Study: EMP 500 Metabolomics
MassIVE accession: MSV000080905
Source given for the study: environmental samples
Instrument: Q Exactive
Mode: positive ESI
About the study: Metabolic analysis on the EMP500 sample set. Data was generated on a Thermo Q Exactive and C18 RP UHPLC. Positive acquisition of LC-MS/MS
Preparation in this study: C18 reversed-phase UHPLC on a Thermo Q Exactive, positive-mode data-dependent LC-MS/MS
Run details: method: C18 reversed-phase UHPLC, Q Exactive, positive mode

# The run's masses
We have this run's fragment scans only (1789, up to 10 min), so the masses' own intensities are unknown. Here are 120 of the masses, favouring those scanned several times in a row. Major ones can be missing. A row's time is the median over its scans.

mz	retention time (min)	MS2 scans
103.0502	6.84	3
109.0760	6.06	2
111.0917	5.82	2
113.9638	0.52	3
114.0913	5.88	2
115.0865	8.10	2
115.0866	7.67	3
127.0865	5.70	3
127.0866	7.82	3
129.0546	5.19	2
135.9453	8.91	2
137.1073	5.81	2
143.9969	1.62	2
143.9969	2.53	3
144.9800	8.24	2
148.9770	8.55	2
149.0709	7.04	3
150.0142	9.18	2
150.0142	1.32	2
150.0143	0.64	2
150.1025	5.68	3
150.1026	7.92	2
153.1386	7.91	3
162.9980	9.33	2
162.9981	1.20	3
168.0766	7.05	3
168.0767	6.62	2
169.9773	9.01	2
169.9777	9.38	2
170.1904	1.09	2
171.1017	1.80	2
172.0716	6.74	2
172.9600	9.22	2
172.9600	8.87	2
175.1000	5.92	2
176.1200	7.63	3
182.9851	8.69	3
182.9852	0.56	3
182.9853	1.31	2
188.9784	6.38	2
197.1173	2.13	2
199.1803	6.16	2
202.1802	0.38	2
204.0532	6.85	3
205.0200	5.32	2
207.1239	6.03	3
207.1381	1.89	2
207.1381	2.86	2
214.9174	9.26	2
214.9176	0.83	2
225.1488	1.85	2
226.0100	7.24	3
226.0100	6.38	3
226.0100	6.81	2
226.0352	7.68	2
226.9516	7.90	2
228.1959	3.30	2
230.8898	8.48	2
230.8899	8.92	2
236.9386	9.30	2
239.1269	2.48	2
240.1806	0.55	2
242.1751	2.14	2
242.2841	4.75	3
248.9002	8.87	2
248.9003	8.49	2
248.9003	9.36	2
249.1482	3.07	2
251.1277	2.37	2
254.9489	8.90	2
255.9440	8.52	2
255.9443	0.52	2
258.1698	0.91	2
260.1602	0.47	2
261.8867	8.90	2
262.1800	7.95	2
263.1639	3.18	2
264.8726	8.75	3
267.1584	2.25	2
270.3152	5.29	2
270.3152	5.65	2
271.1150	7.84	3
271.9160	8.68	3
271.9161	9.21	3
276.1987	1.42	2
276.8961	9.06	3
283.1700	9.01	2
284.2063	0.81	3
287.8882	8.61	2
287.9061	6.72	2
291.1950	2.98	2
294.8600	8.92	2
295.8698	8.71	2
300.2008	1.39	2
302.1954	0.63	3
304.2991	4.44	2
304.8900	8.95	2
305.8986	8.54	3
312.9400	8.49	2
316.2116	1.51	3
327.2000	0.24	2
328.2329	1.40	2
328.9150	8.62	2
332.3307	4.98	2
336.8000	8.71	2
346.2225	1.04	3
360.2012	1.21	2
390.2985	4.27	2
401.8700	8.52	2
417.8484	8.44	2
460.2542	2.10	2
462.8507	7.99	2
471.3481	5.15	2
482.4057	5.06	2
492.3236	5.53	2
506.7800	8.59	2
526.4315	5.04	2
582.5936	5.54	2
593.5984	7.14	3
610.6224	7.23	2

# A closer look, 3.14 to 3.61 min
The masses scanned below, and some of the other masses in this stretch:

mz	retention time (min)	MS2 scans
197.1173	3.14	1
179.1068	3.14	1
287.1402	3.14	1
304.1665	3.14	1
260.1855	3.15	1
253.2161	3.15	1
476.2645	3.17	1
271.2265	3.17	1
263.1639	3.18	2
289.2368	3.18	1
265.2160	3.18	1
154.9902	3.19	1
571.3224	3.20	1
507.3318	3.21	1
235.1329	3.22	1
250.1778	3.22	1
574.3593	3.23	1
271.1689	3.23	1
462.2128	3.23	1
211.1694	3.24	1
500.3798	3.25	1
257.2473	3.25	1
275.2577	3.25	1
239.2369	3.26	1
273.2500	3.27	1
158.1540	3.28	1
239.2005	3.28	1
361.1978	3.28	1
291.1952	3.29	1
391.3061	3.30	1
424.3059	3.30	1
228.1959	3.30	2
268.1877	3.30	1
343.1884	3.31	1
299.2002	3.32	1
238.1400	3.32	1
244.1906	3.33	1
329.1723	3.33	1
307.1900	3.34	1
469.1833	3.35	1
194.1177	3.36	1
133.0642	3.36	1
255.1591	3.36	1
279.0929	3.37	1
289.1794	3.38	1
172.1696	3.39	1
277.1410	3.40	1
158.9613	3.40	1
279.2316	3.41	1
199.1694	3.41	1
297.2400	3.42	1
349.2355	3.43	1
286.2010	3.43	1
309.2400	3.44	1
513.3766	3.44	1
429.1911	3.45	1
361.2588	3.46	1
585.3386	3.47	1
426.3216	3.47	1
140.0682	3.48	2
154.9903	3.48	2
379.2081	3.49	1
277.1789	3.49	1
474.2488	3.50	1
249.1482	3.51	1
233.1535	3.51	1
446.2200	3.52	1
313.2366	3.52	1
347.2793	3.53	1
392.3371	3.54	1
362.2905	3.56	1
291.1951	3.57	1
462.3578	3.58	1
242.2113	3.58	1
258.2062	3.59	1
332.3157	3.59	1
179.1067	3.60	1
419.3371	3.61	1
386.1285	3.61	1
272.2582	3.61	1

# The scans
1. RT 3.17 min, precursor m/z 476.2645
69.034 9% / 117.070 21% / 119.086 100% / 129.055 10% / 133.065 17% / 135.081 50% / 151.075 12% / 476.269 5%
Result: Ion formula probably C26H38NO7+. Confidence 0.61.
Peak assignments: 69.034 C4H5O+; 117.070 C9H9+; 119.086 C9H11+; 129.055 C6H9O3+; 133.065 C9H9O+; 135.081 C9H11O+; 151.075 C9H11O2+; 476.269 precursor

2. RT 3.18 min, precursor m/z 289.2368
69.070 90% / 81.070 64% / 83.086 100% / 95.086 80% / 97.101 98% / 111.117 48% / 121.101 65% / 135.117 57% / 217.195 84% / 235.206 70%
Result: C16H33O4+; most likely C16H32O4 as [M+H]+. No structure assigned. Confidence 0.99.
Possible structures for C16H32O4 [M+H]+ (probability): 10,16-dihydroxyhexadecanoic acid, O=C(O)CCCCCCCCC(O)CCCCCCO 13%; 9,16-dihydroxy-palmitic acid, O=C(O)CCCCCCCC(O)CCCCCCCO 5%; 11,16-dihydroxyhexadecanoic acid, O=C(O)CCCCCCCCCC(O)CCCCCO 3%; none of these 79%
Peak assignments: 69.070 C5H9+; 81.070 C6H9+; 83.086 C6H11+; 95.086 C7H11+; 97.101 C7H13+; 111.117 C8H15+; 121.101 C9H13+; 135.117 C10H15+; 217.195 C16H25+; 235.206 C16H27O+ (3 H2O lost)

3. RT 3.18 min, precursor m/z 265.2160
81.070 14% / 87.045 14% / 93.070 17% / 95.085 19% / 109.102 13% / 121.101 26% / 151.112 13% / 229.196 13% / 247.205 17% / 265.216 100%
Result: The ion is C17H29O2+. A better scan would help confirm this. Confidence 0.96.
Peak assignments: 81.070 C6H9+; 87.045 C4H7O2+; 93.070 C7H9+; 95.085 C7H11+; 109.102 C8H13+; 121.101 C9H13+; 151.112 C10H15O+; 229.196 C17H25+ (2 H2O lost); 247.205 C17H27O+ (H2O lost); 265.216 precursor

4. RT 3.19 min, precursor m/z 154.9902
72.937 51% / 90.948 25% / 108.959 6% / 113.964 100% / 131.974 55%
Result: Likely inorganic or metal-containing ion. Confidence 0.80.

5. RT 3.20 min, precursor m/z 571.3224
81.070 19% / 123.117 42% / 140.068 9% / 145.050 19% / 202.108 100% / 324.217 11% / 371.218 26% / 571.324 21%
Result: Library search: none. Formula: undetermined. Small ions: 123.117 C9H15+, 81.070 C6H9+.

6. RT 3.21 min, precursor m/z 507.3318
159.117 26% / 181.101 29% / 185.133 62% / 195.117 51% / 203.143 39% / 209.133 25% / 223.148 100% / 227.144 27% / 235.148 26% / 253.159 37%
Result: C29H47O7+; most likely C29H46O7 as [M+H]+. No structure assigned. Confidence 0.82.
Peak assignments: 159.117 C12H15+; 181.101 C14H13+; 185.133 C14H17+; 195.117 C15H15+; 203.143 C14H19O+; 209.133 C16H17+; 223.148 C17H19+; 227.144 C16H19O+; 235.148 C18H19+; 253.159 C18H21O+

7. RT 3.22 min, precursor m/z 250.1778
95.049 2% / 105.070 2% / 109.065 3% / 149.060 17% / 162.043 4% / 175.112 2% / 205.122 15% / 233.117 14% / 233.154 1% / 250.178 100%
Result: The ion is C13H25NNaO2+. This ion alone may not settle the call.

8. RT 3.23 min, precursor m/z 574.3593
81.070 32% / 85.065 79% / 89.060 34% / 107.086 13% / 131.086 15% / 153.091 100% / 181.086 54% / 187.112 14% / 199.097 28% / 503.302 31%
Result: Ion formula probably C30H48N5O6+. The call may need more than this one scan. Confidence 0.53.
Peak assignments: 81.070 C6H9+; 85.065 C5H9O+; 107.086 C8H11+; 131.086 C10H11+; 153.091 C9H13O2+; 181.086 C10H13O3+; 187.112 C13H15O+; 199.097 C10H15O4+; 503.302 C30H39N4O3+

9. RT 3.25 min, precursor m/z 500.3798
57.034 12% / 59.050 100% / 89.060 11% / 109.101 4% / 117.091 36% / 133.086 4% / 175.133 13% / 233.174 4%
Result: Likely PPG (8), CC(O)COC(C)COC(C)COC(C)COC(C)COC(C)COC(C)COC(C)CO (C24H50O9, [M+NH4]+). Confidence 0.71. Class: Organooxygen compounds.
Possible structures for C24H50O9 [M+NH4]+ (probability): PPG (8), CC(O)COC(C)COC(C)COC(C)COC(C)COC(C)COC(C)COC(C)CO 71%; CC(O)COC(C)COC(C)COC(C)COCC(C)OCC(C)OCC(C)OCC(C)O 6%; none of these 23%
Peak assignments: 57.034 C3H5O+; 59.050 C3H7O+; 89.060 C4H9O2+ (piece *COC(C)CO); 109.101 C8H13+; 117.091 C6H13O2+; 133.086 C6H13O3+; 175.133 C9H19O3+; 233.174 C12H25O4+

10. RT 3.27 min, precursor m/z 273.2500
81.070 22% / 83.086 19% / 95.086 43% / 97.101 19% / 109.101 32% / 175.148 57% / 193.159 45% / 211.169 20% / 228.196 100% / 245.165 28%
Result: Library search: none. Formula: undetermined.

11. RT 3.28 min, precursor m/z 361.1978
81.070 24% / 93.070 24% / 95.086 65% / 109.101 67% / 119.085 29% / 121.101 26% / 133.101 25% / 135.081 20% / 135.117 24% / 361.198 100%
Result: Ion formula probably C19H30NaO5+. This ion alone may not settle the call. Confidence 0.75.
Peak assignments: 81.070 C6H9+; 93.070 C7H9+; 95.086 C7H11+; 109.101 C8H13+; 119.085 C9H11+; 121.101 C9H13+; 133.101 C10H13+; 135.081 C9H11O+; 135.117 C10H15+; 361.198 precursor

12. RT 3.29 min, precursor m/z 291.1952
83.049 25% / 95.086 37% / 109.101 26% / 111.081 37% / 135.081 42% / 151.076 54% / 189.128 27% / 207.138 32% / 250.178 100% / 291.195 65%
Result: The ion is C18H27O3+. Confidence 0.99.
Peak assignments: 83.049 C5H7O+; 95.086 C7H11+; 109.101 C8H13+; 111.081 C7H11O+; 135.081 C9H11O+; 151.076 C9H11O2+; 189.128 C13H17O+; 207.138 C13H19O2+ (C5H8O lost); 291.195 precursor

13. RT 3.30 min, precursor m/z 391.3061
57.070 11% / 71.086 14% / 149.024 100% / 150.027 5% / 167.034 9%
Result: Ion formula probably C21H43O6+. A better scan would help confirm this.

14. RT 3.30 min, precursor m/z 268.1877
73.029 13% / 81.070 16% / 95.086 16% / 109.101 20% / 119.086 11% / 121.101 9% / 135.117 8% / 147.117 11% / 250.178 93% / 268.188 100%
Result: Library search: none. Candidate ion formulas, none certain: C13H27NNaO3+ 0.24. Neutral losses: H2O to 250.178. Small ions: 73.029 C3H5O2+.

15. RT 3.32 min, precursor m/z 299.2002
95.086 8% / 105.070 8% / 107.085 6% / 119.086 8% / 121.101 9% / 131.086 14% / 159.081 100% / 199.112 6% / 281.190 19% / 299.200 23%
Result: The ion is C20H27O2+. Confidence 1.00.
Peak assignments: 95.086 C7H11+; 105.070 C8H9+; 107.085 C8H11+; 119.086 C9H11+; 121.101 C9H13+; 131.086 C10H11+; 159.081 C11H11O+; 199.112 C14H15O+; 281.190 C20H25O+ (H2O lost); 299.200 precursor

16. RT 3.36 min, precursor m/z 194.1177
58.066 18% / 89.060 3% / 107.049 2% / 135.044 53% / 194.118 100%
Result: C11H16NO2+; most likely C11H16NO2 as [M]+. No structure assigned. Confidence 0.86.
Possible structures for C11H16NO2 [M]+ (probability): (4-carboxyphenyl)methyl-trimethylazanium, C[N+](C)(C)Cc1ccc(C(=O)O)cc1 57%; (3-carboxyphenyl)methyl-trimethylazanium, C[N+](C)(C)Cc1cccc(C(=O)O)c1 6%; none of these 37%
Peak assignments: 58.066 C3H8N+; 107.049 C7H7O+ (C4H9NO lost); 135.044 C8H7O2+ (C3H9N lost); 194.118 precursor

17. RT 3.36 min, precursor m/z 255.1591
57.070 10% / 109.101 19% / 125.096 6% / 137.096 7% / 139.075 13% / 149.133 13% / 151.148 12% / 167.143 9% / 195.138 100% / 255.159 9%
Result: The ion is C14H23O4+. Confidence 0.99.
Peak assignments: 57.070 C4H9+; 109.101 C8H13+; 125.096 C8H13O+; 137.096 C9H13O+; 139.075 C8H11O2+; 149.133 C11H17+; 151.148 C11H19+; 167.143 C11H19O+ (C3H4O3 lost); 195.138 C12H19O2+ (C2H4O2 lost); 255.159 precursor

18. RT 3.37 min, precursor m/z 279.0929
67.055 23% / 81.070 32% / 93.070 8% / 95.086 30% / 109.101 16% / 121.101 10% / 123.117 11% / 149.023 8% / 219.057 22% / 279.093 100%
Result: The ion is C18H16OP+.

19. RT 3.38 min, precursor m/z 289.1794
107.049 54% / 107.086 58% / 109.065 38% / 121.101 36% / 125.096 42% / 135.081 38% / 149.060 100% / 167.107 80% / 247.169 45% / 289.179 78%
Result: The ion is C18H25O3+. Confidence 1.00.
Peak assignments: 107.049 C7H7O+; 107.086 C8H11+; 109.065 C7H9O+; 121.101 C9H13+; 125.096 C8H13O+; 135.081 C9H11O+; 149.060 C9H9O2+; 167.107 C10H15O2+; 247.169 C16H23O2+ (C2H2O lost); 289.179 precursor

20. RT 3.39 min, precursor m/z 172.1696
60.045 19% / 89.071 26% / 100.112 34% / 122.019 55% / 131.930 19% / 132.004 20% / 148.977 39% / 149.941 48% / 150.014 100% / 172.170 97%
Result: C10H22NO+; most likely C10H21NO as [M+H]+. No structure assigned. Much of the strong signal is not assigned to this ion.

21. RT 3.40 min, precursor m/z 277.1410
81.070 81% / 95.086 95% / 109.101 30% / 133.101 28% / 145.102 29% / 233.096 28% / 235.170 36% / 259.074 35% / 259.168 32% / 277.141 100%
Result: C14H22NaO4+; most likely C14H22O4 as [M+Na]+. No structure assigned. A better scan would help confirm this. Confidence 0.84.
Peak assignments: 81.070 C6H9+; 95.086 C7H11+; 109.101 C8H13+; 133.101 C10H13+; 145.102 C11H13+; 277.141 precursor

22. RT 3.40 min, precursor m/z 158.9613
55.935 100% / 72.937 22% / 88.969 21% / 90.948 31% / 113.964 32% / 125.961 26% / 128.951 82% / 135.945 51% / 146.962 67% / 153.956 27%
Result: Likely salt cluster ion. Confidence 0.80.

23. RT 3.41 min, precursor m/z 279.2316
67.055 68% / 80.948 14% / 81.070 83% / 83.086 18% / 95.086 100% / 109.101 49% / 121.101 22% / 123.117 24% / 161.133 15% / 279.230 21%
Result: The ion is C18H31O2+. Confidence 1.00. Class: Fatty Acyls.
Peak assignments: 67.055 C5H7+; 81.070 C6H9+; 83.086 C6H11+; 95.086 C7H11+; 109.101 C8H13+; 121.101 C9H13+; 123.117 C9H15+; 161.133 C12H17+; 279.230 precursor

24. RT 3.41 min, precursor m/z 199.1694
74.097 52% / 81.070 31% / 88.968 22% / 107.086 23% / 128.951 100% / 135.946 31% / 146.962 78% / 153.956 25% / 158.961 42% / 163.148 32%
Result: The ion is C12H23O2+. Much of the strong signal is not assigned to this ion.

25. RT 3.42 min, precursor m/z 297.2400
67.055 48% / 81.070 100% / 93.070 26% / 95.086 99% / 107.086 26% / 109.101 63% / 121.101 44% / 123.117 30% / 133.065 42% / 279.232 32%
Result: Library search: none. Candidate ion formulas, none certain: C16H34NaO3+ 0.16. Small ions: 95.086 C7H11+, 93.070 C7H9+, 81.070 C6H9+, 67.055 C5H7+.

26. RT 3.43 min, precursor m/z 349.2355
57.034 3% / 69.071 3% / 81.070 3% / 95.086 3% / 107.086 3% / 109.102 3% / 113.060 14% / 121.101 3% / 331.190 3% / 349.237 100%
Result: Ion formula probably C21H33O4+. A better scan would help confirm this. Confidence 0.64.
Peak assignments: 57.034 C3H5O+; 69.071 C5H9+; 81.070 C6H9+; 95.086 C7H11+; 107.086 C8H11+; 109.102 C8H13+; 113.060 C6H9O2+; 121.101 C9H13+; 349.237 precursor

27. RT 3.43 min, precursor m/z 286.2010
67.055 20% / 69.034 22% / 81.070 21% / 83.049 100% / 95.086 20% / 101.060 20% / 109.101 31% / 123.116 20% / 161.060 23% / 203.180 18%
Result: C15H28NO4+; most likely C15H24O4 as [M+NH4]+. No structure assigned. Confidence 0.84.
Peak assignments: 67.055 C5H7+; 69.034 C4H5O+; 81.070 C6H9+; 83.049 C5H7O+; 95.086 C7H11+; 101.060 C5H9O2+; 109.101 C8H13+; 123.116 C9H15+

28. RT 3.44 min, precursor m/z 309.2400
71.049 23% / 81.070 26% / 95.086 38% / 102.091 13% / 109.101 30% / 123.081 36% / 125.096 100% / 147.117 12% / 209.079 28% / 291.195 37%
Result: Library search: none. Formula: undetermined. Small ions: 109.101 C8H13+, 102.091 C5H12NO+, 95.086 C7H11+, 81.070 C6H9+, 71.049 C4H7O+.

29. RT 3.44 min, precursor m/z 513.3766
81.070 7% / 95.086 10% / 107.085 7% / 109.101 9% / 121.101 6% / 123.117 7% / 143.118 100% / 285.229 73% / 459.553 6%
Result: Ion formula probably C25H49N6O5+. This ion alone may not settle the call. Confidence 0.68.
Peak assignments: 81.070 C6H9+; 95.086 C7H11+; 107.085 C8H11+; 109.101 C8H13+; 121.101 C9H13+; 123.117 C9H15+; 143.118 C7H15N2O+; 285.229 C14H29N4O2+

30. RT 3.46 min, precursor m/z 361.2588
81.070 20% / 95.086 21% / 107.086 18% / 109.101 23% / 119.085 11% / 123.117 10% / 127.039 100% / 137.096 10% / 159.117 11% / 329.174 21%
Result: C19H37O6+; most likely C19H36O6 as [M+H]+. No structure assigned. A better scan would help confirm this. Confidence 0.91.
Peak assignments: 81.070 C6H9+; 95.086 C7H11+; 107.086 C8H11+; 109.101 C8H13+; 119.085 C9H11+; 123.117 C9H15+; 127.039 C6H7O3+; 137.096 C9H13O+; 159.117 C12H15+

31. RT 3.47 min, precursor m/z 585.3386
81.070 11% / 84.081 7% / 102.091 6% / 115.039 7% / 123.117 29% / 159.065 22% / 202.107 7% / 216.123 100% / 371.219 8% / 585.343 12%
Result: Ion formula probably C29H49N2O10+. Confidence 0.58.
Peak assignments: 81.070 C6H9+; 84.081 C5H10N+; 102.091 C5H12NO+; 115.039 C5H7O3+; 123.117 C9H15+; 159.065 C7H11O4+; 202.107 C9H16NO4+; 216.123 C10H18NO4+; 371.219 C18H31N2O6+; 585.343 precursor

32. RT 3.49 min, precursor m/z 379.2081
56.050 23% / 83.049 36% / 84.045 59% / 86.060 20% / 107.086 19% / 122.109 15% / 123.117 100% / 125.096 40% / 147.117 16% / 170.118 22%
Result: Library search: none. Candidate ion formulas, none certain: C16H31N2O8+ 0.19. Small ions: 170.118 C9H16NO2+, 147.117 C11H15+, 125.096 C8H13O+, 123.117 C9H15+, 107.086 C8H11+, 86.060 C4H8NO+, 84.045 C4H6NO+, 83.049 C5H7O+, 56.050 C3H6N+.

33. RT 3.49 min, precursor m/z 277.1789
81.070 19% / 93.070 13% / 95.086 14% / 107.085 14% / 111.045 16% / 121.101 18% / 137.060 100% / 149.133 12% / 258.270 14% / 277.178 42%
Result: Ion formula probably C17H25O3+. A better scan would help confirm this. Confidence 0.82.
Peak assignments: 81.070 C6H9+; 93.070 C7H9+; 95.086 C7H11+; 107.085 C8H11+; 111.045 C6H7O2+; 121.101 C9H13+; 137.060 C8H9O2+; 149.133 C11H17+; 277.178 precursor

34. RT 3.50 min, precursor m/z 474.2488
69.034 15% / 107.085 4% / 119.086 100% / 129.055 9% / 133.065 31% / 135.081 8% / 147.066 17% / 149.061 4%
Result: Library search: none. Candidate ion formulas, none certain: C26H36NO7+ 0.82. Assuming C26H36NO7+: fragment formulas: 149.061 C9H9O2+, 147.066 C6H11O4+, 135.081 C9H11O+, 133.065 C9H9O+, 129.055 C6H9O3+, 119.086 C9H11+, 107.085 C8H11+, 69.034 C4H5O+.

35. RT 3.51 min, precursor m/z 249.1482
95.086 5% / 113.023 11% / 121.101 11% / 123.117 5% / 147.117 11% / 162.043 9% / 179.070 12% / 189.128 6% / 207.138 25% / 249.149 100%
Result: The ion is C15H21O3+. Confidence 1.00.
Peak assignments: 95.086 C7H11+; 113.023 C5H5O3+; 121.101 C9H13+; 123.117 C9H15+; 147.117 C11H15+; 179.070 C10H11O3+ (C5H10 lost); 189.128 C13H17O+ (C2H4O2 lost); 207.138 C13H19O2+ (C2H2O lost); 249.149 precursor

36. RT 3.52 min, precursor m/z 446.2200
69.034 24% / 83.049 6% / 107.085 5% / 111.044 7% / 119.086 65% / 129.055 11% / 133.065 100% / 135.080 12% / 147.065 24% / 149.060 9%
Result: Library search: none. Candidate ion formulas, none certain: C21H36NO7S+ 0.85. Assuming C21H36NO7S+: assigned product ions: 149.060 C9H9O2+, 147.065 C6H11O4+, 135.080 C9H11O+, 133.065 C9H9O+, 129.055 C6H9O3+, 119.086 C9H11+, 111.044 C6H7O2+, 107.085 C8H11+, 83.049 C5H7O+, 69.034 C4H5O+.

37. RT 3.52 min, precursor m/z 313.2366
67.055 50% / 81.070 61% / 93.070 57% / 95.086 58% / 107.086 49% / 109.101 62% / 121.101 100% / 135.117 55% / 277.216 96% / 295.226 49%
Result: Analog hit: FA 18:2;O3 | [M+H-H2O]+ | delta +2.0157 | +H2. Ion formula C18H33O4+. Probably two more hydrogens (a reduced form); the site is not known. Treat the relationship as a lead only.
Peak assignments: 67.055 C5H7+; 81.070 C6H9+; 93.070 C7H9+; 95.086 C7H11+; 107.086 C8H11+; 109.101 C8H13+; 121.101 C9H13+; 135.117 C10H15+; 277.216 C18H29O2+ (2 H2O lost); 295.226 C18H31O3+ (H2O lost)

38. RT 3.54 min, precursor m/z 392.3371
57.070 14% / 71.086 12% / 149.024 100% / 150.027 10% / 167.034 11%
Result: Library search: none. Formula: undetermined. Small ions: 71.086 C5H11+, 57.070 C4H9+.

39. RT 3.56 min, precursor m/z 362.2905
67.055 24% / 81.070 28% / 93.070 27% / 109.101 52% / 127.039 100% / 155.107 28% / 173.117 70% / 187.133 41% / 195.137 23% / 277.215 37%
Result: Likely the lipid FA 19:1;O3 (C19H36O5, [M+NH4]+). Confidence 0.76.
Peak assignments: 67.055 C5H7+; 81.070 C6H9+; 93.070 C7H9+; 109.101 C8H13+; 127.039 C6H7O3+; 155.107 C9H15O2+; 173.117 C9H17O3+; 187.133 C10H19O3+; 195.137 C12H19O2+; 277.215 C18H29O2+

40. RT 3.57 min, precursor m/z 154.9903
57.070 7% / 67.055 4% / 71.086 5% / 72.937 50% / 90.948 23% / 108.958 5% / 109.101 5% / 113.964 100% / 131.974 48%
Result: Likely inorganic or metal-containing ion. Confidence 0.80.

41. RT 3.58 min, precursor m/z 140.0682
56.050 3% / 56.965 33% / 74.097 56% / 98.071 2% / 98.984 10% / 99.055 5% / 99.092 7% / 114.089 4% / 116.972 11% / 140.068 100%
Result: Ion formula probably C5H11NNaO2+. The call may need more than this one scan. Much of the strong signal is not assigned to this ion.

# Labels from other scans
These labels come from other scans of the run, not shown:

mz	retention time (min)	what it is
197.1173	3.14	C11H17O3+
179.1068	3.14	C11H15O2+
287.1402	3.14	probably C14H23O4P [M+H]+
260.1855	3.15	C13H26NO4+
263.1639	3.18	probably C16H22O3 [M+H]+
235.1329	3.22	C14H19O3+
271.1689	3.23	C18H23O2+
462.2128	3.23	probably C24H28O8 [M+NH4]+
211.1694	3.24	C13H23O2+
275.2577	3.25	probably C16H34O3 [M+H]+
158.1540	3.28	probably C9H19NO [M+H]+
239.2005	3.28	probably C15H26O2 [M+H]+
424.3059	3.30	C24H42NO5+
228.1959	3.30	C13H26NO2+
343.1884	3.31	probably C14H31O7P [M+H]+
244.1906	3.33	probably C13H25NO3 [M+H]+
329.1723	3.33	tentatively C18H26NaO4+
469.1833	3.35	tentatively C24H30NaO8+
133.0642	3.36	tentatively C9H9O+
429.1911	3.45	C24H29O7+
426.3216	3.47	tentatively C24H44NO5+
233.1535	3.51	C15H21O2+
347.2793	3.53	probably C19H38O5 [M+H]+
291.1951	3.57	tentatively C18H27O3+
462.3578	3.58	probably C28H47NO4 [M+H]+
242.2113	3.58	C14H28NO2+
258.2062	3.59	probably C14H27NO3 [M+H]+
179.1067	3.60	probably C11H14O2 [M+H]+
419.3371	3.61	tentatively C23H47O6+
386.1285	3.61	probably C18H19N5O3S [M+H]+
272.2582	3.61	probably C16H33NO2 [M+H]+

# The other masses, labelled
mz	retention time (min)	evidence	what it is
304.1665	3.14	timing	probably [M+NH4]+ of the molecule that gives 287.1402 (C14H23O4P)
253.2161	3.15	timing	probably [M+H-2H2O]+ of the molecule that gives 289.2368 (C16H32O4)
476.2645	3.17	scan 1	tentatively C26H38NO7+
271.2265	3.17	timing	probably [M+H-H2O]+ of the molecule that gives 289.2368 (C16H32O4)
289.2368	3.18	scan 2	probably C16H32O4 [M+H]+
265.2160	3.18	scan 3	probably C17H29O2+
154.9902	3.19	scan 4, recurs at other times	probably an inorganic or metal-containing ion (perhaps background, or a peak's tail)
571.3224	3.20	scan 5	not assigned
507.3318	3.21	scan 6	probably C29H46O7 [M+H]+
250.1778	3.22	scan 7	probably C13H25NNaO2+
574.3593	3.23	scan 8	tentatively C30H48N5O6+
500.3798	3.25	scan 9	likely PPG (8), C24H50O9 [M+NH4]+, usually a lab contaminant
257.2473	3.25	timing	probably [M+H-H2O]+ of the molecule that gives 275.2577 (C16H34O3)
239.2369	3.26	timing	probably [M+H-2H2O]+ of the molecule that gives 275.2577 (C16H34O3)
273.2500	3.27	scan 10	not assigned
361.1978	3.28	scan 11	tentatively C19H30NaO5+
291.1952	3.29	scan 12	C18H27O3+
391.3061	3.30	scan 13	tentatively C21H43O6+
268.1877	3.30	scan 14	not assigned
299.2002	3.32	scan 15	C20H27O2+
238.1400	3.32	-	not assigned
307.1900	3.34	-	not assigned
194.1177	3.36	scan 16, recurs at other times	probably C11H16NO2 [M]+ (perhaps background, or a peak's tail)
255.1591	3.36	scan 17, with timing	probably [M+H]+ of the molecule that gives 277.1410 (C14H22O4)
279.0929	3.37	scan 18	probably C18H16OP+
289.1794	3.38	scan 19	C18H25O3+
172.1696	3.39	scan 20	probably C10H21NO [M+H]+ (the spectrum may be mixed)
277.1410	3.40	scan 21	probably C14H22O4 [M+Na]+
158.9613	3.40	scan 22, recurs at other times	probably a salt cluster ion (perhaps background, or a peak's tail)
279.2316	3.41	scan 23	C18H31O2+
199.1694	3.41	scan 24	probably C12H23O2+ (the spectrum may be mixed)
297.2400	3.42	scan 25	not assigned
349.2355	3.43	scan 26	tentatively C21H33O4+
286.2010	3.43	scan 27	probably C15H24O4 [M+NH4]+
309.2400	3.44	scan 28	not assigned
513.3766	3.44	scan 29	tentatively C25H49N6O5+
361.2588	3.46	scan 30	probably C19H36O6 [M+H]+
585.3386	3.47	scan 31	tentatively C29H49N2O10+
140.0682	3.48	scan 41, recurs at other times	tentatively C5H11NNaO2+ (the spectrum may be mixed) (perhaps background, or a peak's tail)
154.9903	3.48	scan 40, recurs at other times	probably an inorganic or metal-containing ion (perhaps background, or a peak's tail)
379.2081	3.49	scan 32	not assigned
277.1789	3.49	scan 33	tentatively C17H25O3+
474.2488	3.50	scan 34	not assigned
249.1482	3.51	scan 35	C15H21O3+
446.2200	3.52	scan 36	not assigned
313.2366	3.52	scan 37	C18H33O4+
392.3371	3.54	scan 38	not assigned
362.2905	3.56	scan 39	likely FA 19:1;O3, C19H36O5 [M+NH4]+
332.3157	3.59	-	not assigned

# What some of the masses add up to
- At 3.14 min, 2 masses probably come from one molecule, C14H23O4P: 287.1402 [M+H]+ and 304.1665 [M+NH4]+.
- At 3.18 min, 3 masses probably come from one molecule, C16H32O4: 289.2368 [M+H]+, 271.2265 [M+H-H2O]+ and 253.2161 [M+H-2H2O]+.
- At 3.25 min, 3 masses probably come from one molecule, C16H34O3: 275.2577 [M+H]+, 257.2473 [M+H-H2O]+ and 239.2369 [M+H-2H2O]+.
- At 3.40 min, 2 masses probably come from one molecule, C14H22O4: 277.1410 [M+Na]+ and 255.1591 [M+H]+.